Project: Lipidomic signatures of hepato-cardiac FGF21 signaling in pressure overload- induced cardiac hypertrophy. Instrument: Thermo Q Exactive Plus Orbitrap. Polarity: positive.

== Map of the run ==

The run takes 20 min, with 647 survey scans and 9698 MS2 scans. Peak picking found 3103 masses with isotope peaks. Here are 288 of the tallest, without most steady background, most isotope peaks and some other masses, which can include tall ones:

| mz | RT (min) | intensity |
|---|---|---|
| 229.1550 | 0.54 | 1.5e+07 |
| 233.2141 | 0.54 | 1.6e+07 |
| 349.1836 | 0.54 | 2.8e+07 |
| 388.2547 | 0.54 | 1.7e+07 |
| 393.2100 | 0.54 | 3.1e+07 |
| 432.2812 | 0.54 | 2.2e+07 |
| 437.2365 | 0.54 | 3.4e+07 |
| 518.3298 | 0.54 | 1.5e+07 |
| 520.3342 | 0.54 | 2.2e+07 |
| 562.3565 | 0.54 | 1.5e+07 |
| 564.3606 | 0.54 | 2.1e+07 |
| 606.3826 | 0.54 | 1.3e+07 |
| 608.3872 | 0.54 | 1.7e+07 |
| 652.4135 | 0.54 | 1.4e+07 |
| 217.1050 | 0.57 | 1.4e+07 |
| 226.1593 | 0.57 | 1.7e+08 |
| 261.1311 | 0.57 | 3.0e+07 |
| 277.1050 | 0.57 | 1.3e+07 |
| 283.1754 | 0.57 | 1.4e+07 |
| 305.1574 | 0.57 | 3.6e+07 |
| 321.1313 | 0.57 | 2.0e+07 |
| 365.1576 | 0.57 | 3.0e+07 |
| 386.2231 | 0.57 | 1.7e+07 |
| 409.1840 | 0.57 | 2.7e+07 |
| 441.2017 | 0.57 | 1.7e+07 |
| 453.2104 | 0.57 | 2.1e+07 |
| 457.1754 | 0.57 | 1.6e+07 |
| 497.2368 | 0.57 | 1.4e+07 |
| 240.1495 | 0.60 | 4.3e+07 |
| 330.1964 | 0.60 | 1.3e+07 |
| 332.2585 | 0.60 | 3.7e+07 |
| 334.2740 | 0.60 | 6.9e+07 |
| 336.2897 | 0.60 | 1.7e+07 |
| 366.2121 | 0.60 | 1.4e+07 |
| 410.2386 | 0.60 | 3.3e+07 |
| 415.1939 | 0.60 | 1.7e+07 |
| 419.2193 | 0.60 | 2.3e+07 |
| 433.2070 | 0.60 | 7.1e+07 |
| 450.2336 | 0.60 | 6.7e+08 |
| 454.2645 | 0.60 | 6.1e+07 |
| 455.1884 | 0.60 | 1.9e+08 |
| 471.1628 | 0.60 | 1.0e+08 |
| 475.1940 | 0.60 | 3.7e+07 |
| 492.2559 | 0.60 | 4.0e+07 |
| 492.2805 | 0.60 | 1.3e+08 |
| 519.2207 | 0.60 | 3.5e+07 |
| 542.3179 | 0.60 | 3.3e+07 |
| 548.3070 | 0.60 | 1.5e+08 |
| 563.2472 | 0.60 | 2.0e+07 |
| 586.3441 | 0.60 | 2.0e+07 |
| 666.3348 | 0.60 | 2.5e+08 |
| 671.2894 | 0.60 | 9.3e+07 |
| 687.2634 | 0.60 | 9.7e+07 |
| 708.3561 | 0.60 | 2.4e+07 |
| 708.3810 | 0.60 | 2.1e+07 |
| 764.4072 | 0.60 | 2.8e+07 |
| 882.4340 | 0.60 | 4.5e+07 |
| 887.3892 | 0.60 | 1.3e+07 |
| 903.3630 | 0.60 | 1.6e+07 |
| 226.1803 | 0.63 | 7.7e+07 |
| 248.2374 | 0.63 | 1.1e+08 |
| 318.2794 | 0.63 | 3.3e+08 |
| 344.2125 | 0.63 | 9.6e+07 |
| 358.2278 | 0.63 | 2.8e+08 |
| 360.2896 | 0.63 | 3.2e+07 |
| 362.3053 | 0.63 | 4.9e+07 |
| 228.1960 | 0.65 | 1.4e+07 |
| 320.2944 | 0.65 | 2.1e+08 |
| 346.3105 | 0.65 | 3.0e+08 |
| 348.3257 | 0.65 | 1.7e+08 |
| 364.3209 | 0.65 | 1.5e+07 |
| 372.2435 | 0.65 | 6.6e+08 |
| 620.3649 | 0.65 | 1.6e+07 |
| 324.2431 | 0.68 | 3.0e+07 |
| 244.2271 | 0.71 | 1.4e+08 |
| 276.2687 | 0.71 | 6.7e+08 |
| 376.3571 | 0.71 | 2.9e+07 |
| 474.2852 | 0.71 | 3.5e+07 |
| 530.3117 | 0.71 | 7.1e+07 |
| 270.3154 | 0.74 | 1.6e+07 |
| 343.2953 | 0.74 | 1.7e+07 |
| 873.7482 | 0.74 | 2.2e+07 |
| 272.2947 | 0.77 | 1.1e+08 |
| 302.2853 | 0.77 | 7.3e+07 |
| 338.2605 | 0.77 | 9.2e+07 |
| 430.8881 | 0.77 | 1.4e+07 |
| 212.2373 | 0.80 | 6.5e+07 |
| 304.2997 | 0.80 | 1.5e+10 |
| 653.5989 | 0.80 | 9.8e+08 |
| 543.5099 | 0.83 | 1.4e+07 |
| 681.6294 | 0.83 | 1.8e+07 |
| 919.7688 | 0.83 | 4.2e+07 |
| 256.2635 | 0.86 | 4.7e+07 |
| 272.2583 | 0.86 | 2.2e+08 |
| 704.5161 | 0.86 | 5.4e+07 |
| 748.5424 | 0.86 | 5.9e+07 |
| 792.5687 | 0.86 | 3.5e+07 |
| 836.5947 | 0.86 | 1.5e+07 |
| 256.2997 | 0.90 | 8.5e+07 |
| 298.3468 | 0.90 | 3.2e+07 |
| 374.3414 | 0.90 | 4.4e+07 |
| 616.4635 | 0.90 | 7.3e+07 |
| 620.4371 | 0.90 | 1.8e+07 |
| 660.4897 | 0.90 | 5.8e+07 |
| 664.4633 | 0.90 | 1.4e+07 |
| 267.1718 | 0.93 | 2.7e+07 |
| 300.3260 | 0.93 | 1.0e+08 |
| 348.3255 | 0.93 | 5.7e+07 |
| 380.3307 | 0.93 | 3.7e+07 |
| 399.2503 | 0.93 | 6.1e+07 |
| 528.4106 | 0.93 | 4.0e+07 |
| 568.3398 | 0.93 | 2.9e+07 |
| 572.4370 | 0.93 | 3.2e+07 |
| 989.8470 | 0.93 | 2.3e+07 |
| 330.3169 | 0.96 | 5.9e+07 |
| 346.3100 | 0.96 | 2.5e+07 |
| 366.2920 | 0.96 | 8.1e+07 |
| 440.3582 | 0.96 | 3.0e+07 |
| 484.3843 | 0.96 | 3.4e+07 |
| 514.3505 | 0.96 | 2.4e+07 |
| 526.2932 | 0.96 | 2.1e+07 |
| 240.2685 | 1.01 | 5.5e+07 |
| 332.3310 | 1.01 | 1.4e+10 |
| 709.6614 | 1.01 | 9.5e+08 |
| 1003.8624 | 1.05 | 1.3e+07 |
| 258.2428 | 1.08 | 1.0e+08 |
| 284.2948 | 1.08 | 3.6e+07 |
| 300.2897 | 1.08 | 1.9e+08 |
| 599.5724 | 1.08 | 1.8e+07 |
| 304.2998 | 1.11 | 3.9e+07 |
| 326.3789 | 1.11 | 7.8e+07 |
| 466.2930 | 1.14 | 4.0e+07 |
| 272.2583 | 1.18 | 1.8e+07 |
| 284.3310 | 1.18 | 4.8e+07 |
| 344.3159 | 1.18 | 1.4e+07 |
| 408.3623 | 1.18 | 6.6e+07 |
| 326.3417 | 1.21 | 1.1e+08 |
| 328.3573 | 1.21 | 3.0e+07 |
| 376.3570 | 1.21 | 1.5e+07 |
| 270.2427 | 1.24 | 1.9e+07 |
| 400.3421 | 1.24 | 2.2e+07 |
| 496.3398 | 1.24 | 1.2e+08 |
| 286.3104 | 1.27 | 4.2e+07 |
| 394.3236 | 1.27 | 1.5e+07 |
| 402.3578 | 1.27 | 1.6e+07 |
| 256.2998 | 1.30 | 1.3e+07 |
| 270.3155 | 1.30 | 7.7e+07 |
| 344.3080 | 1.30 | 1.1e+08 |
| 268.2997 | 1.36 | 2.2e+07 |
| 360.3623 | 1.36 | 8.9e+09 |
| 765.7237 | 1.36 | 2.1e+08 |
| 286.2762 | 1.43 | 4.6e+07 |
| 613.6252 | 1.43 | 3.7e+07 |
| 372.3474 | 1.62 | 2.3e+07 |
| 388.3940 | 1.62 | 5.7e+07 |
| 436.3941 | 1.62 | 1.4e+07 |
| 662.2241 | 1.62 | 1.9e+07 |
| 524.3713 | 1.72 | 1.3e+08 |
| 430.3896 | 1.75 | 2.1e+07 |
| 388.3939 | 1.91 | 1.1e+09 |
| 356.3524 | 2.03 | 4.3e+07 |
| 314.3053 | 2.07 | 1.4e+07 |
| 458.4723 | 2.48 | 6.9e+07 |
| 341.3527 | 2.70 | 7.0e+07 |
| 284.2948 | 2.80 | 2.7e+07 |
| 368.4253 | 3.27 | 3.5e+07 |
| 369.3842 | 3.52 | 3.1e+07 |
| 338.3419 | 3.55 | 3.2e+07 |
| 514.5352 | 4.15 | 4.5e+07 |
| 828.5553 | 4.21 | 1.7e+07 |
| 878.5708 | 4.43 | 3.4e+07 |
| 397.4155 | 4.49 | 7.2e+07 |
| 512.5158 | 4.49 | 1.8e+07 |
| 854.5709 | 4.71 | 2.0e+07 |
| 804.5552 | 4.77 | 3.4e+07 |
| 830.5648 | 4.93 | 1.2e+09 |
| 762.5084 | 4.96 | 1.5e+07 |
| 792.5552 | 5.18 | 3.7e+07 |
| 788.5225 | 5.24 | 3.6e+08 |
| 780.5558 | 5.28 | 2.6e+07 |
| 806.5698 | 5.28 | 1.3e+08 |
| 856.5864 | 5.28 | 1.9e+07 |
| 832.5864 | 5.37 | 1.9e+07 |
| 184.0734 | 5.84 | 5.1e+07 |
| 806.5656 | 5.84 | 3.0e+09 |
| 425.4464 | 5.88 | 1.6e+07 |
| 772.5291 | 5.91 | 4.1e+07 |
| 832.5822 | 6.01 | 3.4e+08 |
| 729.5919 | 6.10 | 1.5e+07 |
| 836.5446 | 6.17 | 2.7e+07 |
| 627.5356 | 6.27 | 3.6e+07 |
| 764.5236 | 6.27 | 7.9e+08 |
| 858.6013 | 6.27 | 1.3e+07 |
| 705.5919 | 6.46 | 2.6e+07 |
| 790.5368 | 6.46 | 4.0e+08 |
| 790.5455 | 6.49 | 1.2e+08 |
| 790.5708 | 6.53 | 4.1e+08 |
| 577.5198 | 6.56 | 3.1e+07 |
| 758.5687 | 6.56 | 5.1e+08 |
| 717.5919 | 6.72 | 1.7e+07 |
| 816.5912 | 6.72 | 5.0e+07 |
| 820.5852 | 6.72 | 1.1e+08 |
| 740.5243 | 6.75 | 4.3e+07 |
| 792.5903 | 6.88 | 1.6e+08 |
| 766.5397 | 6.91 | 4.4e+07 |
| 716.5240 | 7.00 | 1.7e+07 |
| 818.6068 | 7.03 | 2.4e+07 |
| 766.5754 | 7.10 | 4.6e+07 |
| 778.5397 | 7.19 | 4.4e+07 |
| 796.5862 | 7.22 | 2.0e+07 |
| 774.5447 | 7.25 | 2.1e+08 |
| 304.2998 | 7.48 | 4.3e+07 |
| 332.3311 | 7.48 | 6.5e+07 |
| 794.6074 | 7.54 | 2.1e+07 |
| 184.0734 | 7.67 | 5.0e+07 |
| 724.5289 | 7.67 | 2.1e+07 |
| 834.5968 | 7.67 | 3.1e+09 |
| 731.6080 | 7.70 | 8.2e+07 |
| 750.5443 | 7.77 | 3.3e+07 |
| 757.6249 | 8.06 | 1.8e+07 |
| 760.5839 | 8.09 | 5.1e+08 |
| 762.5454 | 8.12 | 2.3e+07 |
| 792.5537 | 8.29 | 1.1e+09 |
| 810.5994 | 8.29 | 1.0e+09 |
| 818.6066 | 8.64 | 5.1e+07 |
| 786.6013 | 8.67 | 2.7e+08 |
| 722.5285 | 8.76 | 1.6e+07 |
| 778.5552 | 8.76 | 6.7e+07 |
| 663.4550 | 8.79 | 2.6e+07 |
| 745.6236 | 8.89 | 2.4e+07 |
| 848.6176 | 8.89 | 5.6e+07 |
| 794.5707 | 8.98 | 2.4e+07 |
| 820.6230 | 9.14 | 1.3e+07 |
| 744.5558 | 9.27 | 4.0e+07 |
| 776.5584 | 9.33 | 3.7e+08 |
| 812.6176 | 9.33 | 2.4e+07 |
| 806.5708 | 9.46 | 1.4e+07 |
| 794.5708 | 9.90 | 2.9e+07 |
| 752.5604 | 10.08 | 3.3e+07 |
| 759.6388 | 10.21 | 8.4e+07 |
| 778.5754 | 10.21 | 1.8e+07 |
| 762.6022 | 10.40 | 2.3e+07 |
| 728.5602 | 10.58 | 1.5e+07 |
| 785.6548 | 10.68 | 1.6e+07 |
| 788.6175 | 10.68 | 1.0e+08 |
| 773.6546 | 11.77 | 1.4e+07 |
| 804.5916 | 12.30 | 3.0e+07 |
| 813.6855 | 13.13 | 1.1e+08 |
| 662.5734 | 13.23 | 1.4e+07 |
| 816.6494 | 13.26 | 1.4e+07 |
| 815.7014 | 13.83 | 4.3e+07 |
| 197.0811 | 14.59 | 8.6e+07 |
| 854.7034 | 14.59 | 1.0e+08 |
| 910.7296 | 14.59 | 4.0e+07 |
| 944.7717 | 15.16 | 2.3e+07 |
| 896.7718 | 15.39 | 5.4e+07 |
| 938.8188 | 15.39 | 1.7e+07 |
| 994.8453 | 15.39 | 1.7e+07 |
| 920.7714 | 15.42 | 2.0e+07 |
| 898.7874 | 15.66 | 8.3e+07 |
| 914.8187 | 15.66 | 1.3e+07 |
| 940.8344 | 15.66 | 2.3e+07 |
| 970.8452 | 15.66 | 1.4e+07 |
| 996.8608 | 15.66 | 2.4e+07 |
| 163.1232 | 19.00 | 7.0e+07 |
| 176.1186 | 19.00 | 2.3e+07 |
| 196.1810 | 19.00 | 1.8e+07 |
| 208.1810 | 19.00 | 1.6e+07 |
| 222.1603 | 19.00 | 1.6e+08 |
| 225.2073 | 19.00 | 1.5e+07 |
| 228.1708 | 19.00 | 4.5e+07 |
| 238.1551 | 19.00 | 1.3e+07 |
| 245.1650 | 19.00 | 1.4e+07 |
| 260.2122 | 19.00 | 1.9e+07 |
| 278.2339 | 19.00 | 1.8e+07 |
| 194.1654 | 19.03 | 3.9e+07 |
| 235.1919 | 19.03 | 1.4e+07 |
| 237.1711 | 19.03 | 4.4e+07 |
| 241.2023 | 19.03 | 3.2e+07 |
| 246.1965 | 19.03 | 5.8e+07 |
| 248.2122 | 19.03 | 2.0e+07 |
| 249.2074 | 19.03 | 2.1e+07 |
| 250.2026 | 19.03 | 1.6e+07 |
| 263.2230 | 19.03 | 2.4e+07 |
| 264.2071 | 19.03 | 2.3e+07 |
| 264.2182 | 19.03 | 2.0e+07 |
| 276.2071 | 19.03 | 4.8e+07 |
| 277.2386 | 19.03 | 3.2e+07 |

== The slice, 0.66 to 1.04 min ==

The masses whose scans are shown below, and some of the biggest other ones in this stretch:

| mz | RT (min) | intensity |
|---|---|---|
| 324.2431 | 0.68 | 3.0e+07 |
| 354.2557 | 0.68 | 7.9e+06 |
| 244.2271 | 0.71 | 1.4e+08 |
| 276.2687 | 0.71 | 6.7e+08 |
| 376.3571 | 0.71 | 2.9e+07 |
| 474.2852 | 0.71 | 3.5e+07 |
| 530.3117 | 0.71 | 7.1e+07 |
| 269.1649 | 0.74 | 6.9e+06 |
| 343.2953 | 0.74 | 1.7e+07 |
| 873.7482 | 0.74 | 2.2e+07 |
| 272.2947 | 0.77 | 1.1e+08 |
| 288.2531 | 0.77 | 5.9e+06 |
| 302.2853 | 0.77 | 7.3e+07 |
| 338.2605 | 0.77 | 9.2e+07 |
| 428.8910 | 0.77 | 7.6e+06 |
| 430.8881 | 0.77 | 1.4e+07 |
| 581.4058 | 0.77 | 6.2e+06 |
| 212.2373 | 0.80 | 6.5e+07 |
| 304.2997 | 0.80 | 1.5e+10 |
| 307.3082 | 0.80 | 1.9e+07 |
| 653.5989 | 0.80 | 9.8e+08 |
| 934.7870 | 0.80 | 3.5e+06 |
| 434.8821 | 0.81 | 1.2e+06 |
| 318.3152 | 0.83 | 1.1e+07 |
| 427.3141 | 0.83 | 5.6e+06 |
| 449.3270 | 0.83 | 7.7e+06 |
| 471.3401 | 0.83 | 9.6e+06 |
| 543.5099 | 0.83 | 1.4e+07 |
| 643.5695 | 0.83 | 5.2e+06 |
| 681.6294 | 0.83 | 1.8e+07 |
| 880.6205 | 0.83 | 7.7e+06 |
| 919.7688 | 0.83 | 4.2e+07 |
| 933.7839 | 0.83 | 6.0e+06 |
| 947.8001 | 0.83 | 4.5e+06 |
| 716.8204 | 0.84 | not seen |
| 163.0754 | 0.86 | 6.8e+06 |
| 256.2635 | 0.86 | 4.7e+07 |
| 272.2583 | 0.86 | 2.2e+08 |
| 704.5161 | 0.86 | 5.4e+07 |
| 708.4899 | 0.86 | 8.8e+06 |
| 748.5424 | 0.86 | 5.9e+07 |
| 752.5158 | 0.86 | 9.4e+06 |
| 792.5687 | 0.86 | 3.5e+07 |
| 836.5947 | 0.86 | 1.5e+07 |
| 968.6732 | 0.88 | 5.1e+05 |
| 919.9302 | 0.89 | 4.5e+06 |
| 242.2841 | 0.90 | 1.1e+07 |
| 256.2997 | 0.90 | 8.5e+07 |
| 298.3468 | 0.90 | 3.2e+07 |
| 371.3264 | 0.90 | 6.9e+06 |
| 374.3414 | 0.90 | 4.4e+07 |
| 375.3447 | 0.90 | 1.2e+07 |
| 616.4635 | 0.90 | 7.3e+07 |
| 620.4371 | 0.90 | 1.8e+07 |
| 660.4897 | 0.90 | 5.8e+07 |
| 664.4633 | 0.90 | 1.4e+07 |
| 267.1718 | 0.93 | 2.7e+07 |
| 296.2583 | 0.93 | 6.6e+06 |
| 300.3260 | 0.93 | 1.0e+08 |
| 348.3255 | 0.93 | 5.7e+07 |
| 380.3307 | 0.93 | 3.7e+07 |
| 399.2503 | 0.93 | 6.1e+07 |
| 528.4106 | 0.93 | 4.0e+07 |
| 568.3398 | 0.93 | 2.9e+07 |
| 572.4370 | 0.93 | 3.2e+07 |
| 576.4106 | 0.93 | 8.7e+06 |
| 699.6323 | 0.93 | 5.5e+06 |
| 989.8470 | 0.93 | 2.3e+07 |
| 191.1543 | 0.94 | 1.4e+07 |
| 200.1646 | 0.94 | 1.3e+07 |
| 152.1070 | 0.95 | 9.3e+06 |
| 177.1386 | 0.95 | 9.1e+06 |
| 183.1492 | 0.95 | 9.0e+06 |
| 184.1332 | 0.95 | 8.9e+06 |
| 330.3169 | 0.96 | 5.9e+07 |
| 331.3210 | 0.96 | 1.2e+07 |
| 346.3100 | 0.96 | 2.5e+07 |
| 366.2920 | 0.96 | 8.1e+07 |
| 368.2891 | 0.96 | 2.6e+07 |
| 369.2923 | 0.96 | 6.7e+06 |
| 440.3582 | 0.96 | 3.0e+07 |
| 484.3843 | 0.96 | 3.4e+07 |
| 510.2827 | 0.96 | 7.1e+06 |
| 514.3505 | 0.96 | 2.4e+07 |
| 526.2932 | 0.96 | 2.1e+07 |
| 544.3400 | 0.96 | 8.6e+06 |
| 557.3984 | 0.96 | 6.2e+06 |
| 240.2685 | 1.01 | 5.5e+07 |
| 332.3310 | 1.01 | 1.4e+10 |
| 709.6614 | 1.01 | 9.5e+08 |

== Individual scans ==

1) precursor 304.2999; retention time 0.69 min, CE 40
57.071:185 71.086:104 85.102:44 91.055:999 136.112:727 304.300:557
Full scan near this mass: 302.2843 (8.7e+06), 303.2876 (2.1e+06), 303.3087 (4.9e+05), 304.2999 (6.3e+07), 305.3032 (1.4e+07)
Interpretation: The ion is C21H38N+. Estimated probability 1.00. Likely class: Benzene and substituted derivatives.
Peak formulas, by exact mass:
304.300 C21H38N+ (precursor)
136.112 C9H14N+ (C12H24 lost)
91.055 C7H7+
85.102 C6H13+
71.086 C5H11+
57.071 C4H9+

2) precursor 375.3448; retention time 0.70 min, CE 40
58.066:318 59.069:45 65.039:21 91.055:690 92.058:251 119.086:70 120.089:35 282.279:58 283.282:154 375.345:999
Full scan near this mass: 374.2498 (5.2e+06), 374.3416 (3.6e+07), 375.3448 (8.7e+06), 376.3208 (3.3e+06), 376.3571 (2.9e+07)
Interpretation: Small ions: 119.086 C9H11+, 91.055 C7H7+, 58.066 C3H8N+. Commonly read as 91.055 (benzyl or tropylium), though other structures fit.

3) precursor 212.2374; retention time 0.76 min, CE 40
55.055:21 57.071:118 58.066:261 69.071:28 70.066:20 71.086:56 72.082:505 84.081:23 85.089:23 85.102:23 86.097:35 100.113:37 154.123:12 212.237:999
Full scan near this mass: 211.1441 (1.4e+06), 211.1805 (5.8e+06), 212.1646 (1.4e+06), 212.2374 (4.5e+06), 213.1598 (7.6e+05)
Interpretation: The ion is C14H30N+. Estimated probability 0.99. Likely class: Organonitrogen compounds. Possibly formed in the source.
Peak formulas, by exact mass:
212.237 C14H30N+ (precursor)
100.113 C6H14N+ (C8H16 lost)
86.097 C5H12N+ (C9H18 lost)
85.102 C6H13+ (C8H17N lost)
84.081 C5H10N+ (C9H20 lost)
72.082 C4H10N+ (C10H20 lost)
71.086 C5H11+ (C9H19N lost)
69.071 C5H9+ (C9H21N lost)
58.066 C3H8N+ (C11H22 lost)
57.071 C4H9+ (C10H21N lost)
55.055 C4H7+ (C10H23N lost)

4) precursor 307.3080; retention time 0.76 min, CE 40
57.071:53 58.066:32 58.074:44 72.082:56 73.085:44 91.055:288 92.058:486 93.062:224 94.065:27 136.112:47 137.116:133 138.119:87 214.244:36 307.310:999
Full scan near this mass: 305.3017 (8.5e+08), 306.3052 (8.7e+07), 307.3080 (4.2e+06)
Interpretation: Small ions: 91.055 C7H7+, 72.082 C4H10N+, 58.066 C3H8N+, 57.071 C4H9+. Commonly read as 91.055 (benzyl or tropylium), though other structures fit.

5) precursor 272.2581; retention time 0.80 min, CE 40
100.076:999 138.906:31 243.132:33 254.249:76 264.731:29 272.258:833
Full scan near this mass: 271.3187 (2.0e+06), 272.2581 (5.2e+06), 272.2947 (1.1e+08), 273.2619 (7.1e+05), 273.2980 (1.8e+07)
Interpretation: The ion is C16H34NO2+. Estimated probability 0.99.
Peak formulas, by exact mass:
272.258 C16H34NO2+ (precursor)
254.249 C16H32NO+ (H2O lost)
100.076 C5H10NO+ (C11H24O lost)
Ranked candidates for C16H33NO2 [M+H]+:
0.10 5-(undecylamino)pentanoic acid, CCCCCCCCCCCNCCCCC(=O)O
0.90 something else

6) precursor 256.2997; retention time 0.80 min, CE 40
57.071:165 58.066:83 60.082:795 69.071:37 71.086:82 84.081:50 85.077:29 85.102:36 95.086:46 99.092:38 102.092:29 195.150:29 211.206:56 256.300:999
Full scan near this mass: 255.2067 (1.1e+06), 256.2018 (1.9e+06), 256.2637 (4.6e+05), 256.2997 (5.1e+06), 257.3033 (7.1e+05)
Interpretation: Trimethyltetradecylammonium, CCCCCCCCCCCCCC[N+](C)(C)C or a close isomer (C17H38N, [M]+). Estimated probability 0.91. Likely class: Organonitrogen compounds.
Peak formulas, by exact mass:
256.300 C17H38N+ (precursor)
85.102 C6H13+ (C11H25N lost)
71.086 C5H11+ (C12H27N lost)
69.071 C5H9+
60.082 C3H10N+ (C14H28 lost)
58.066 C3H8N+ (C14H30 lost)
57.071 C4H9+ (C13H29N lost)

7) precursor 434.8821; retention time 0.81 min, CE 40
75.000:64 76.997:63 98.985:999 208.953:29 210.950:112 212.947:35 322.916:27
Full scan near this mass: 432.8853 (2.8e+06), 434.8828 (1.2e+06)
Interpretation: Likely inorganic or metal-containing ion. Estimated probability 0.80.

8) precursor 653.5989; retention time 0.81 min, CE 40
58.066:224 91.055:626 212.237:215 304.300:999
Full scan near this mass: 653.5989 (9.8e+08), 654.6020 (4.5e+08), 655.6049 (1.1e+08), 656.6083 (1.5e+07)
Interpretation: Small ions: 91.055 C7H7+, 58.066 C3H8N+. Commonly read as 91.055 (benzyl or tropylium), though other structures fit.

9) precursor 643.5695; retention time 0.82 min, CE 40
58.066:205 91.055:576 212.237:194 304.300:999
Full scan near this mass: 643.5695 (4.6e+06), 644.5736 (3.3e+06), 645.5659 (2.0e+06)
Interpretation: Small ions: 91.055 C7H7+, 58.066 C3H8N+. Commonly read as 91.055 (benzyl or tropylium), though other structures fit.

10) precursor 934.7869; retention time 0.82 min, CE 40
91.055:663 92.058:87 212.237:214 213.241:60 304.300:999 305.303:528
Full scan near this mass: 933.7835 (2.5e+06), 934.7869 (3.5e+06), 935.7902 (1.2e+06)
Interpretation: Best ion formula, uncertain: C60H104NO6+.

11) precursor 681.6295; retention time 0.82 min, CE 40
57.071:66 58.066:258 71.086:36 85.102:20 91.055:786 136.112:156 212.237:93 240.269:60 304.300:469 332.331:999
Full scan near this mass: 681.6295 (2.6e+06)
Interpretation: Small ions: 136.112 C9H14N+, 91.055 C7H7+, 58.066 C3H8N+, 57.071 C4H9+. Commonly read as 91.055 (benzyl or tropylium), though other structures fit.

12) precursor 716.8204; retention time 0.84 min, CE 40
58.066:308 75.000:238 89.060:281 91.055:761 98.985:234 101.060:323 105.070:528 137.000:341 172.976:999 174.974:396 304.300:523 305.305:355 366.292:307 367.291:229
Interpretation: Small ions: 105.070 C8H9+, 91.055 C7H7+, 89.060 C4H9O2+, 58.066 C3H8N+. Commonly read as 91.055 (benzyl or tropylium), 89.060 (polyethylene glycol unit), though other structures fit.

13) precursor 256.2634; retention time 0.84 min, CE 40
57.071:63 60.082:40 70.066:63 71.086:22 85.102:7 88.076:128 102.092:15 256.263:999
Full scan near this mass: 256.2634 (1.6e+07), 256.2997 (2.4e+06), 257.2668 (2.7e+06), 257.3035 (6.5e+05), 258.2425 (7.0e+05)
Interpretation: The ion is C16H34NO+. Estimated probability 1.00. Likely class: Organonitrogen compounds. Possibly formed in the source.
Peak formulas, by exact mass:
256.263 C16H34NO+ (precursor)
102.092 C5H12NO+ (C11H22 lost)
88.076 C4H10NO+ (C12H24 lost)
85.102 C6H13+ (C10H21NO lost)
71.086 C5H11+ (C11H23NO lost)
70.066 C4H8N+ (C12H26O lost)
60.082 C3H10N+ (C13H24O lost)
57.071 C4H9+ (C12H25NO lost)

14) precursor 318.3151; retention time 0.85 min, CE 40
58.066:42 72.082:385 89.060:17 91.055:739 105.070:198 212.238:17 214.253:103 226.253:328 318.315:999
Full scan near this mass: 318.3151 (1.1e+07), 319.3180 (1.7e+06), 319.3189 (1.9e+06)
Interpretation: Tentatively Benzalkonium, CCCCCCCCCCCCC[N+](C)(C)Cc1ccccc1 or a related isomer (C22H40N, [M]+). Estimated probability 0.52. Likely class: Benzene and substituted derivatives.
Peak formulas, by exact mass:
318.315 C22H40N+ (precursor)
105.070 C8H9+
91.055 C7H7+
72.082 C4H10N+
58.066 C3H8N+

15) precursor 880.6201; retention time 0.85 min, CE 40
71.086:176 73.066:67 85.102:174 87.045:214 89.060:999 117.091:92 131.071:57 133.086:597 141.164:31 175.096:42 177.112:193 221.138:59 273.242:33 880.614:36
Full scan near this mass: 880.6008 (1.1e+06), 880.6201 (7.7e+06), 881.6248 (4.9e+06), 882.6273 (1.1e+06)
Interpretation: Likely formula C42H86O17 ([M+NH4]+, ion C42H90NO17+). Estimated probability 0.78.
Peak formulas, by exact mass:
177.112 C8H17O4+
133.086 C6H13O3+
131.071 C6H11O3+
117.091 C6H13O2+
89.060 C4H9O2+
87.045 C4H7O2+
85.102 C6H13+
73.066 C4H9O+
71.086 C5H11+
Ranked candidates for C42H86O17 [M+NH4]+:
0.47 CCCCCCCCCCOCCOCCOCCOCCOCCOCCOCCOCCOCCOCCOCCOCCOCCOCCOCCOCCO
0.53 something else

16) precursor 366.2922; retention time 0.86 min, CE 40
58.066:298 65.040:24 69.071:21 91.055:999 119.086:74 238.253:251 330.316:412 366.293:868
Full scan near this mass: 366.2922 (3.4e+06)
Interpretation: Best ion formula, uncertain: C23H41ClN+. Estimated probability 0.74. Likely class: Benzene and substituted derivatives.
Peak formulas, by exact mass:
366.293 C23H41ClN+ (precursor)
330.316 C23H40N+ (HCl lost)
238.253 C16H32N+ (C7H9Cl lost)
119.086 C9H11+
91.055 C7H7+
58.066 C3H8N+

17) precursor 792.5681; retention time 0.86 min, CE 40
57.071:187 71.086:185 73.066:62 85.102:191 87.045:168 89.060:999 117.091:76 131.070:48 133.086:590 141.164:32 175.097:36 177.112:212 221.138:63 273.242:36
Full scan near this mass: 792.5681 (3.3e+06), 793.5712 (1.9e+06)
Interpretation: [M+NH4]+ of C38H78O15; probably CCCCCCCCCCOCCOCCOCCOCCOCCOCCOCCOCCOCCOCCOCCOCCOCCOCCO or a near isomer. Estimated probability 0.71. Likely class: Organooxygen compounds.
Peak formulas, by exact mass:
221.138 C10H21O5+
177.112 C8H17O4+
133.086 C6H13O3+
131.070 C6H11O3+
117.091 C6H13O2+
89.060 C4H9O2+
87.045 C4H7O2+
85.102 C6H13+
73.066 C4H9O+
71.086 C5H11+
57.071 C4H9+

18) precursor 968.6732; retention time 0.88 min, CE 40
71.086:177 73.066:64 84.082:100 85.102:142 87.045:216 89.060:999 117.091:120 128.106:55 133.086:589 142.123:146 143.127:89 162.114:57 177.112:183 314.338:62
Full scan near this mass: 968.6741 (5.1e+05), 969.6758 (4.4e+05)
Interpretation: Likely formula C46H94O19 ([M+NH4]+, ion C46H98NO19+). Estimated probability 0.82.
Peak formulas, by exact mass:
177.112 C8H17O4+
162.114 C7H16NO3+
133.086 C6H13O3+
117.091 C6H13O2+
89.060 C4H9O2+
87.045 C4H7O2+
85.102 C6H13+
73.066 C4H9O+
71.086 C5H11+

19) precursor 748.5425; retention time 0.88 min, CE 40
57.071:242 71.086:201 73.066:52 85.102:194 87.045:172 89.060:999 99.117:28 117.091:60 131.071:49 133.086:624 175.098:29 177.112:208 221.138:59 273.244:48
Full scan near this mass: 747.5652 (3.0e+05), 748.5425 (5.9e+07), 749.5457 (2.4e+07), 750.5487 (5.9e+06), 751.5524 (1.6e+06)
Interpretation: Tentatively CCCCCCCCCCOCCOCCOCCOCCOCCOCCOCCOCCOCCOCCOCCOCCOCCO or a related isomer (C36H74O14, [M+NH4]+). Estimated probability 0.52. Likely class: Organooxygen compounds.
Peak formulas, by exact mass:
273.244 C16H33O3+
177.112 C8H17O4+
133.086 C6H13O3+
131.071 C6H11O3+
117.091 C6H13O2+
89.060 C4H9O2+
87.045 C4H7O2+
85.102 C6H13+
73.066 C4H9O+
71.086 C5H11+
57.071 C4H9+
Ranked candidates for C36H74O14 [M+NH4]+:
0.36 CCCCCCCCCCOCCOCCOCCOCCOCCOCCOCCOCCOCCOCCOCCOCCOCCO
0.64 something else

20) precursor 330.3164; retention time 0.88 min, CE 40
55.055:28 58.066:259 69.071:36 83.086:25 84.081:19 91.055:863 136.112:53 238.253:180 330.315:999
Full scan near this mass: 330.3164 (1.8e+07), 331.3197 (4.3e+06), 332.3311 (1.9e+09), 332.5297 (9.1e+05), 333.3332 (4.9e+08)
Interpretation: Elutes with scan 16, whose fragments include this mass, so it may be a piece formed before the scan. Without that clue: The ion is C23H40N+. Estimated probability 1.00.
Peak formulas, by exact mass:
330.315 C23H40N+ (precursor)
136.112 C9H14N+ (C14H26 lost)
91.055 C7H7+
69.071 C5H9+
58.066 C3H8N+

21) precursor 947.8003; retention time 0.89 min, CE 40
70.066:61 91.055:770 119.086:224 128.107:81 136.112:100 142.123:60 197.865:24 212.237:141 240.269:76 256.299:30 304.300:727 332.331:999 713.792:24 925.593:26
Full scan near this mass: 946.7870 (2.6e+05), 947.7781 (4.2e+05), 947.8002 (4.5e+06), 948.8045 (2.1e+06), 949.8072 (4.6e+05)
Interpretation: Small ions: 136.112 C9H14N+, 119.086 C9H11+, 91.055 C7H7+, 70.066 C4H8N+. Commonly read as 91.055 (benzyl or tropylium), though other structures fit.

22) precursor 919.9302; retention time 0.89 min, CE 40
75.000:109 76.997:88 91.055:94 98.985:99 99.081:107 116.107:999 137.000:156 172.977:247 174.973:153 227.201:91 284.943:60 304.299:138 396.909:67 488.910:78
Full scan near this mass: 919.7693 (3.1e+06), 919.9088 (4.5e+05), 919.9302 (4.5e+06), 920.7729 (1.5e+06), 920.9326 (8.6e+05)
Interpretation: Small ions: 99.081 C6H11O+, 91.055 C7H7+.

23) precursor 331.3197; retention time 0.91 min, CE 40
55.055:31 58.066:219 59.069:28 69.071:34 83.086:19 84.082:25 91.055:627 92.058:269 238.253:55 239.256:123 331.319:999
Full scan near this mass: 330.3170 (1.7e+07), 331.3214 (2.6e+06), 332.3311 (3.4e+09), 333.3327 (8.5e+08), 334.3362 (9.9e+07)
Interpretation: Tentatively benzyl-dimethyl-tetradec-1-enylazanium, CCCCCCCCCCCCC=C[N+](C)(C)Cc1ccccc1 or a related isomer (C23H40N, [M]+). The selected precursor is its M+1 isotope peak. Estimated probability 0.54.

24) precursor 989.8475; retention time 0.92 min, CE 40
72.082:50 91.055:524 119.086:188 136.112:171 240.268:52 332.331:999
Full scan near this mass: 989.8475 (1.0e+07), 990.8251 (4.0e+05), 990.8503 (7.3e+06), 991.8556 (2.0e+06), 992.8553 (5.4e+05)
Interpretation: Small ions: 136.112 C9H14N+, 119.086 C9H11+, 91.055 C7H7+, 72.082 C4H10N+. Commonly read as 91.055 (benzyl or tropylium), though other structures fit.

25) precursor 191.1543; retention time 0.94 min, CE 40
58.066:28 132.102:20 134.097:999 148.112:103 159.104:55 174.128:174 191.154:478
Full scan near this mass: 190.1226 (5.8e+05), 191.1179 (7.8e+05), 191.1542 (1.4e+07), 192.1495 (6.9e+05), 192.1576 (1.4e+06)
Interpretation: The ion is C12H19N2+. Estimated probability 0.99.
Peak formulas, by exact mass:
191.154 C12H19N2+ (precursor)
174.128 C12H16N+ (NH3 lost)
148.112 C10H14N+ (C2H5N lost)

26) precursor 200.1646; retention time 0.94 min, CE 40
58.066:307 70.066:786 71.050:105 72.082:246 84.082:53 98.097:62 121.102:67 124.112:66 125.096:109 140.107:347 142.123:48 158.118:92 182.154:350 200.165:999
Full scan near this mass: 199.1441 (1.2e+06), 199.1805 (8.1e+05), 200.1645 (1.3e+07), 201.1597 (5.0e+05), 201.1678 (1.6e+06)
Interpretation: The ion is C11H22NO2+. Estimated probability 0.93.
Peak formulas, by exact mass:
200.165 C11H22NO2+ (precursor)
182.154 C11H20NO+ (H2O lost)
158.118 C8H16NO2+ (C3H6 lost)
142.123 C8H16NO+ (C3H6O lost)
140.107 C8H14NO+ (C3H8O lost)
125.096 C8H13O+ (C3H9NO lost)
124.112 C8H14N+ (C3H8O2 lost)
121.102 C9H13+
98.097 C6H12N+ (C5H10O2 lost)
84.082 C5H10N+ (C6H12O2 lost)
72.082 C4H10N+ (C7H12O2 lost)
71.050 C4H7O+ (C7H15NO lost)
70.066 C4H8N+ (C7H14O2 lost)
58.066 C3H8N+ (C8H14O2 lost)

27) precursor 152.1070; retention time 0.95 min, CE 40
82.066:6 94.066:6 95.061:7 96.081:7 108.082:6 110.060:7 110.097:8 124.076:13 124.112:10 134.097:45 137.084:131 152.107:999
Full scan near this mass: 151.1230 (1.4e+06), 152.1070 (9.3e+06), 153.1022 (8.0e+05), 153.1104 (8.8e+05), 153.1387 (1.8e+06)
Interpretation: Likely formula C9H13NO ([M+H]+, ion C9H14NO+). Estimated probability 0.86.
Peak formulas, by exact mass:
152.107 C9H14NO+ (precursor)
137.084 C8H11NO+•
124.112 C8H14N+ (CO lost)
124.076 C7H10NO+ (C2H4 lost)
110.097 C7H12N+ (C2H2O lost)
110.060 C6H8NO+ (C3H6 lost)
108.082 C7H10N+ (C2H4O lost)
96.081 C6H10N+ (C3H4O lost)
94.066 C6H8N+ (C3H6O lost)
82.066 C5H8N+ (C4H6O lost)

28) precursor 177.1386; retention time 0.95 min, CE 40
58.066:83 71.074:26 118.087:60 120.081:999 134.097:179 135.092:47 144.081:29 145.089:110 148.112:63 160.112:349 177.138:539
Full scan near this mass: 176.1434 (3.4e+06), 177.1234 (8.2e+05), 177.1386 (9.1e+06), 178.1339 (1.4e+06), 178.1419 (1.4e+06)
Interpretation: The ion is C11H17N2+. Estimated probability 1.00.
Peak formulas, by exact mass:
177.138 C11H17N2+ (precursor)
160.112 C11H14N+ (NH3 lost)
148.112 C10H14N+ (CH3N lost)
145.089 C10H11N+•
120.081 C8H10N+ (C3H7N lost)
58.066 C3H8N+ (C8H9N lost)

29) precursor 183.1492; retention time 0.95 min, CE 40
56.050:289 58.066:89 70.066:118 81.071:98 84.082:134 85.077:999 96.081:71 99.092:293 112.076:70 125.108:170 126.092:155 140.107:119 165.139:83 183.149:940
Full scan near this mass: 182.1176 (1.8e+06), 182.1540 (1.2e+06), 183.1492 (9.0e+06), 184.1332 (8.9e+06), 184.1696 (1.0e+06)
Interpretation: The ion is C10H19N2O+. Estimated probability 0.95.
Peak formulas, by exact mass:
183.149 C10H19N2O+ (precursor)
165.139 C10H17N2+ (H2O lost)
140.107 C8H14NO+ (C2H5N lost)
126.092 C7H12NO+ (C3H7N lost)
125.108 C7H13N2+ (C3H6O lost)
112.076 C6H10NO+ (C4H9N lost)
99.092 C5H11N2+ (C5H8O lost)
96.081 C6H10N+ (C4H9NO lost)
85.077 C4H9N2+ (C6H10O lost)
84.082 C5H10N+ (C5H9NO lost)
81.071 C6H9+ (C4H10N2O lost)
70.066 C4H8N+ (C6H11NO lost)
58.066 C3H8N+ (C7H11NO lost)
56.050 C3H6N+ (C7H13NO lost)

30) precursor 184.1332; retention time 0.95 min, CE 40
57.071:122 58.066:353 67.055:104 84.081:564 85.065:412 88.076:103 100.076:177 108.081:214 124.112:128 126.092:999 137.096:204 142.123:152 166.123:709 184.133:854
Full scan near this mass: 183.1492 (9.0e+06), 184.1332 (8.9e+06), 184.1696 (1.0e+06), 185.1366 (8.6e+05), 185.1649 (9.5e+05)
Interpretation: The ion is C10H18NO2+. Estimated probability 0.99.
Peak formulas, by exact mass:
184.133 C10H18NO2+ (precursor)
166.123 C10H16NO+ (H2O lost)
142.123 C8H16NO+ (C2H2O lost)
137.096 C9H13O+ (CH5NO lost)
126.092 C7H12NO+ (C3H6O lost)
124.112 C8H14N+ (C2H4O2 lost)
108.081 C7H10N+ (C3H8O2 lost)
100.076 C5H10NO+ (C5H8O lost)
88.076 C4H10NO+ (C6H8O lost)
85.065 C5H9O+ (C5H9NO lost)
84.081 C5H10N+ (C5H8O2 lost)
67.055 C5H7+ (C5H11NO2 lost)
58.066 C3H8N+ (C7H10O2 lost)
57.071 C4H9+ (C6H9NO2 lost)

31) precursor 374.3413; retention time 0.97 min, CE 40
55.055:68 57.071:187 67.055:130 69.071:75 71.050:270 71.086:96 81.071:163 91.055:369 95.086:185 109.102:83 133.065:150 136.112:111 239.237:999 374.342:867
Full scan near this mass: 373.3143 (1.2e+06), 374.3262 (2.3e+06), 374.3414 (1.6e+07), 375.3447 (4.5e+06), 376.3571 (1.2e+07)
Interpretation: Likely formula C25H44NO ([M]+, ion C25H44NO+). Estimated probability 0.86. Likely class: Benzene and substituted derivatives.
Peak formulas, by exact mass:
374.342 C25H44NO+ (precursor)
136.112 C9H14N+
133.065 C9H9O+
109.102 C8H13+
95.086 C7H11+
91.055 C7H7+
81.071 C6H9+
71.086 C5H11+
71.050 C4H7O+
69.071 C5H9+
67.055 C5H7+
57.071 C4H9+
55.055 C4H7+
Ranked candidates for C25H44NO [M]+:
0.15 CCCCCCCCCCCC(=O)CCCC[N+](C)(C)Cc1ccccc1 (in silico)
0.06 CCCCCCCCCCCCC(=O)CCC[N+](C)(C)Cc1ccccc1 (in silico)
0.79 something else

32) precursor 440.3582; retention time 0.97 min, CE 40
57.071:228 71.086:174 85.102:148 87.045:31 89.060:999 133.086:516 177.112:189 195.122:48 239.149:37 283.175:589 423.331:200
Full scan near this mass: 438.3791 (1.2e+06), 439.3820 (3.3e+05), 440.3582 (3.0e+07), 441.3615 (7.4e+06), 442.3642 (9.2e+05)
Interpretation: Likely formula C22H46O7 ([M+NH4]+, ion C22H50NO7+). Estimated probability 0.96. Likely class: Organooxygen compounds.
Peak formulas, by exact mass:
133.086 C6H13O3+
89.060 C4H9O2+
85.102 C6H13+
71.086 C5H11+
57.071 C4H9+
Ranked candidates for C22H46O7 [M+NH4]+:
0.45 CCCCCCCCCCOCCOCCOCCOCCOCCOCCO
0.06 CC(C)CCCCCCCOCCOCCOCCOCCOCCOCCO
0.49 something else

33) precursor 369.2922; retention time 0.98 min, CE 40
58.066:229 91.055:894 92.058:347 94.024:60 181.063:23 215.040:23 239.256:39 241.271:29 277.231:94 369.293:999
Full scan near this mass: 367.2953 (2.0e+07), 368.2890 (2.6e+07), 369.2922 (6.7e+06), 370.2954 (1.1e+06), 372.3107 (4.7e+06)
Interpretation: Small ions: 91.055 C7H7+, 58.066 C3H8N+. Commonly read as 91.055 (benzyl or tropylium), though other structures fit.

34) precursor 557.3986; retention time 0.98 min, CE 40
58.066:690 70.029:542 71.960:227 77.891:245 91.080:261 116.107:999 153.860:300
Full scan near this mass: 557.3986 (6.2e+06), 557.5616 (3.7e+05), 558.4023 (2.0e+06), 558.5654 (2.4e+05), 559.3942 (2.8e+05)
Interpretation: Small ions: 70.029 C3H4NO+, 58.066 C3H8N+.

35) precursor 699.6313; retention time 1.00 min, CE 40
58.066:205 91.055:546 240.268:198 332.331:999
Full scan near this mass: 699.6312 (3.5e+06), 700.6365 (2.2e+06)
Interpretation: Small ions: 91.055 C7H7+, 58.066 C3H8N+. Commonly read as 91.055 (benzyl or tropylium), though other structures fit.

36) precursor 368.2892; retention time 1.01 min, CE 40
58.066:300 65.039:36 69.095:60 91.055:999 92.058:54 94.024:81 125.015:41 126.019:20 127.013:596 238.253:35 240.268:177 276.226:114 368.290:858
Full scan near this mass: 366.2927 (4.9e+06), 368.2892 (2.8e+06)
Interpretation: Small ions: 91.055 C7H7+, 58.066 C3H8N+. Commonly read as 91.055 (benzyl or tropylium), though other structures fit.

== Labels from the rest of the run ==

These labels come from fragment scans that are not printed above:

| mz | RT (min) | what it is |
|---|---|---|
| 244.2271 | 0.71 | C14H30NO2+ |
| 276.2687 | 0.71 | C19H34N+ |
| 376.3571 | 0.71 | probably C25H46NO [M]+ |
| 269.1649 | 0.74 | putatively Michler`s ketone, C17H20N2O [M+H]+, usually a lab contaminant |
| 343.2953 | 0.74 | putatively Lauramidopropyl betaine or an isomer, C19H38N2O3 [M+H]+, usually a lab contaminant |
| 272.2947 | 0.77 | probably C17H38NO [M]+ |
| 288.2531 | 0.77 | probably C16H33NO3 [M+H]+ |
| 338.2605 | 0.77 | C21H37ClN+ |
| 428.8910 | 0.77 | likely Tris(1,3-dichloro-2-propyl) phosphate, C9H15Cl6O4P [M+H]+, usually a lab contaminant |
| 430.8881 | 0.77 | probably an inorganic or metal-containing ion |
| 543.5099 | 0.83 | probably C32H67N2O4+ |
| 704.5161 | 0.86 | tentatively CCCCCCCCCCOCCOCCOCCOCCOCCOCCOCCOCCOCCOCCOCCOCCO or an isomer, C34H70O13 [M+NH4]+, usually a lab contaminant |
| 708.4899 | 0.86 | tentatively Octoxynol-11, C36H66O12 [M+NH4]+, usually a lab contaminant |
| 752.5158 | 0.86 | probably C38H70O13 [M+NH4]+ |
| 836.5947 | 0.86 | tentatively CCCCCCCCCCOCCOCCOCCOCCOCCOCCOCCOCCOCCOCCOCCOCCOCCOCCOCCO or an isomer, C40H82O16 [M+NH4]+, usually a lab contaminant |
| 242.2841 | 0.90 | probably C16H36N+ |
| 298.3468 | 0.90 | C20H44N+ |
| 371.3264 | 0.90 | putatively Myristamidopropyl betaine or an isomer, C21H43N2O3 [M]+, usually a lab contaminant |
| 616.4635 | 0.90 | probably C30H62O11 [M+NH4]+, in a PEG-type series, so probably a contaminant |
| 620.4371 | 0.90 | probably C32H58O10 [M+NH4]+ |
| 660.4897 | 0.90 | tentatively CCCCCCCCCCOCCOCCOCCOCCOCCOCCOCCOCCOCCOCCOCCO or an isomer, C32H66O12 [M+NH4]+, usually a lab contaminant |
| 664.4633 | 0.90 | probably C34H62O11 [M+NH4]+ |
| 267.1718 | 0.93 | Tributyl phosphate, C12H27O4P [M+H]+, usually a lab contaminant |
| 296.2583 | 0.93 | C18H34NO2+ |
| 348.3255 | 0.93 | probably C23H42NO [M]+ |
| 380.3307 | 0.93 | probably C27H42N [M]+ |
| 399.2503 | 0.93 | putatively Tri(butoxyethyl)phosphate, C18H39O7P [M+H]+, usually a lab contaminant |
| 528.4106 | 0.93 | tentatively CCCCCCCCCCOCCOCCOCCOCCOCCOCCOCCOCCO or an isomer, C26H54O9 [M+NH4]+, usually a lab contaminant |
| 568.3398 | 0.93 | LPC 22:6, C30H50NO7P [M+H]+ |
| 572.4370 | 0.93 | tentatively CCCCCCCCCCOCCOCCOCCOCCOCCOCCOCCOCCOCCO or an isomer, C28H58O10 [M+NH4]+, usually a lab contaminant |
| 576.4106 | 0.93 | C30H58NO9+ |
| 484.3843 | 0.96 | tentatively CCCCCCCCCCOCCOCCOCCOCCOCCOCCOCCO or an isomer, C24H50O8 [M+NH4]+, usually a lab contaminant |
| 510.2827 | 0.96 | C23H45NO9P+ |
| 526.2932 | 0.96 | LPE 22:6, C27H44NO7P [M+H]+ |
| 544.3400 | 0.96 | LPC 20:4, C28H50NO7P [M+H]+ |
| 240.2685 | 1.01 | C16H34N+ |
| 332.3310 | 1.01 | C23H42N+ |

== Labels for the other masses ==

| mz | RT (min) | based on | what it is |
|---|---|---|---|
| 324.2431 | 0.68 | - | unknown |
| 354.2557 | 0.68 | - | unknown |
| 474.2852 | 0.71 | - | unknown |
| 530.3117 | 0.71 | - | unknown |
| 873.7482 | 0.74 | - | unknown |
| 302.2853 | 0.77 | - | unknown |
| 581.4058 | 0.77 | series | probably an ethoxylated polymer, in a series 44.026 Da apart in neutral mass |
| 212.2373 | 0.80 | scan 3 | C14H30N+ |
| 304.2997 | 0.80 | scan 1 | C21H38N+ |
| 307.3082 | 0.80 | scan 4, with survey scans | probably an isotope peak of 304.2997 |
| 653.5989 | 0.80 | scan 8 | unknown |
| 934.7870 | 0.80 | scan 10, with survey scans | probably an isotope peak of 933.7839, and not the ion that its scan alone suggests |
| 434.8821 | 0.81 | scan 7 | probably an inorganic or metal-containing ion |
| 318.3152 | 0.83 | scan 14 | tentatively Benzalkonium or an isomer, C22H40N [M]+, usually a lab contaminant |
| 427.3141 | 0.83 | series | probably an ethoxylated polymer, in a series 44.026 Da apart in neutral mass |
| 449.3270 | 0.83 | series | probably an ethoxylated polymer, in a series 44.026 Da apart in neutral mass |
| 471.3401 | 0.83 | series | probably an ethoxylated polymer, in a series 44.026 Da apart in neutral mass |
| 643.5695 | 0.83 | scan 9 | unknown |
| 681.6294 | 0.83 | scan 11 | unknown |
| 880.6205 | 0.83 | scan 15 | probably C42H86O17 [M+NH4]+, in a PEG-type series, so probably a contaminant |
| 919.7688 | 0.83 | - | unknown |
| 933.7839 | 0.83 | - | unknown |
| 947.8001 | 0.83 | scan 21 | unknown |
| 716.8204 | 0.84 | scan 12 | unknown |
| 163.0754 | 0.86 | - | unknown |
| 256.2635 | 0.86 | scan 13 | C16H34NO+ |
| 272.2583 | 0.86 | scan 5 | C16H34NO2+ |
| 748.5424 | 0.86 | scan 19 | tentatively CCCCCCCCCCOCCOCCOCCOCCOCCOCCOCCOCCOCCOCCOCCOCCOCCO or an isomer, C36H74O14 [M+NH4]+, usually a lab contaminant |
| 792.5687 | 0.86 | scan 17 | likely CCCCCCCCCCOCCOCCOCCOCCOCCOCCOCCOCCOCCOCCOCCOCCOCCOCCO or an isomer, C38H78O15 [M+NH4]+, usually a lab contaminant |
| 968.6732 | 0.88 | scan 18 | probably C46H94O19 [M+NH4]+ |
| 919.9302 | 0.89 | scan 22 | unknown |
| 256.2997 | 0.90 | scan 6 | Trimethyltetradecylammonium or an isomer, C17H38N [M]+, usually a lab contaminant |
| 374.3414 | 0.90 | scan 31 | probably C25H44NO [M]+ |
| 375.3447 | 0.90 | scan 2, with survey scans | probably an isotope peak of 374.3414 |
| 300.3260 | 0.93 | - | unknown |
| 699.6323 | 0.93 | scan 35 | unknown |
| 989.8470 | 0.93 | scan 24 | unknown |
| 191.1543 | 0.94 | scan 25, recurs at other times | C12H19N2+ (perhaps background, or a peak's tail) |
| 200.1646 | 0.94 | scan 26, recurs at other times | C11H22NO2+ (perhaps background, or a peak's tail) |
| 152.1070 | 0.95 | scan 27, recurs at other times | probably C9H13NO [M+H]+ (perhaps background, or a peak's tail) |
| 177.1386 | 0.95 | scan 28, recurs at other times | C11H17N2+ (perhaps background, or a peak's tail) |
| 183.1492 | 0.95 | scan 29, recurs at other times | C10H19N2O+ (perhaps background, or a peak's tail) |
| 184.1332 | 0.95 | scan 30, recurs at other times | C10H18NO2+ (perhaps background, or a peak's tail) |
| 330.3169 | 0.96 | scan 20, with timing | C23H40N+, probably an in-source fragment of the molecule that gives 366.2920 (tentatively C23H41ClN+) |
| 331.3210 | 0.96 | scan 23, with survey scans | probably an isotope peak of 330.3169 |
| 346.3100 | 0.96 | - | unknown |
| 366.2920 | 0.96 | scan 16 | tentatively C23H41ClN+ |
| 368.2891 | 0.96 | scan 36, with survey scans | probably an isotope peak of 366.2920 |
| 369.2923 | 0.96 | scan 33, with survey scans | probably an isotope peak of 366.2920 |
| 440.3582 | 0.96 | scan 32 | probably C22H46O7 [M+NH4]+, in a PEG-type series, so probably a contaminant |
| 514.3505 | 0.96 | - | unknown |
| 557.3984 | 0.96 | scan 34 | unknown |
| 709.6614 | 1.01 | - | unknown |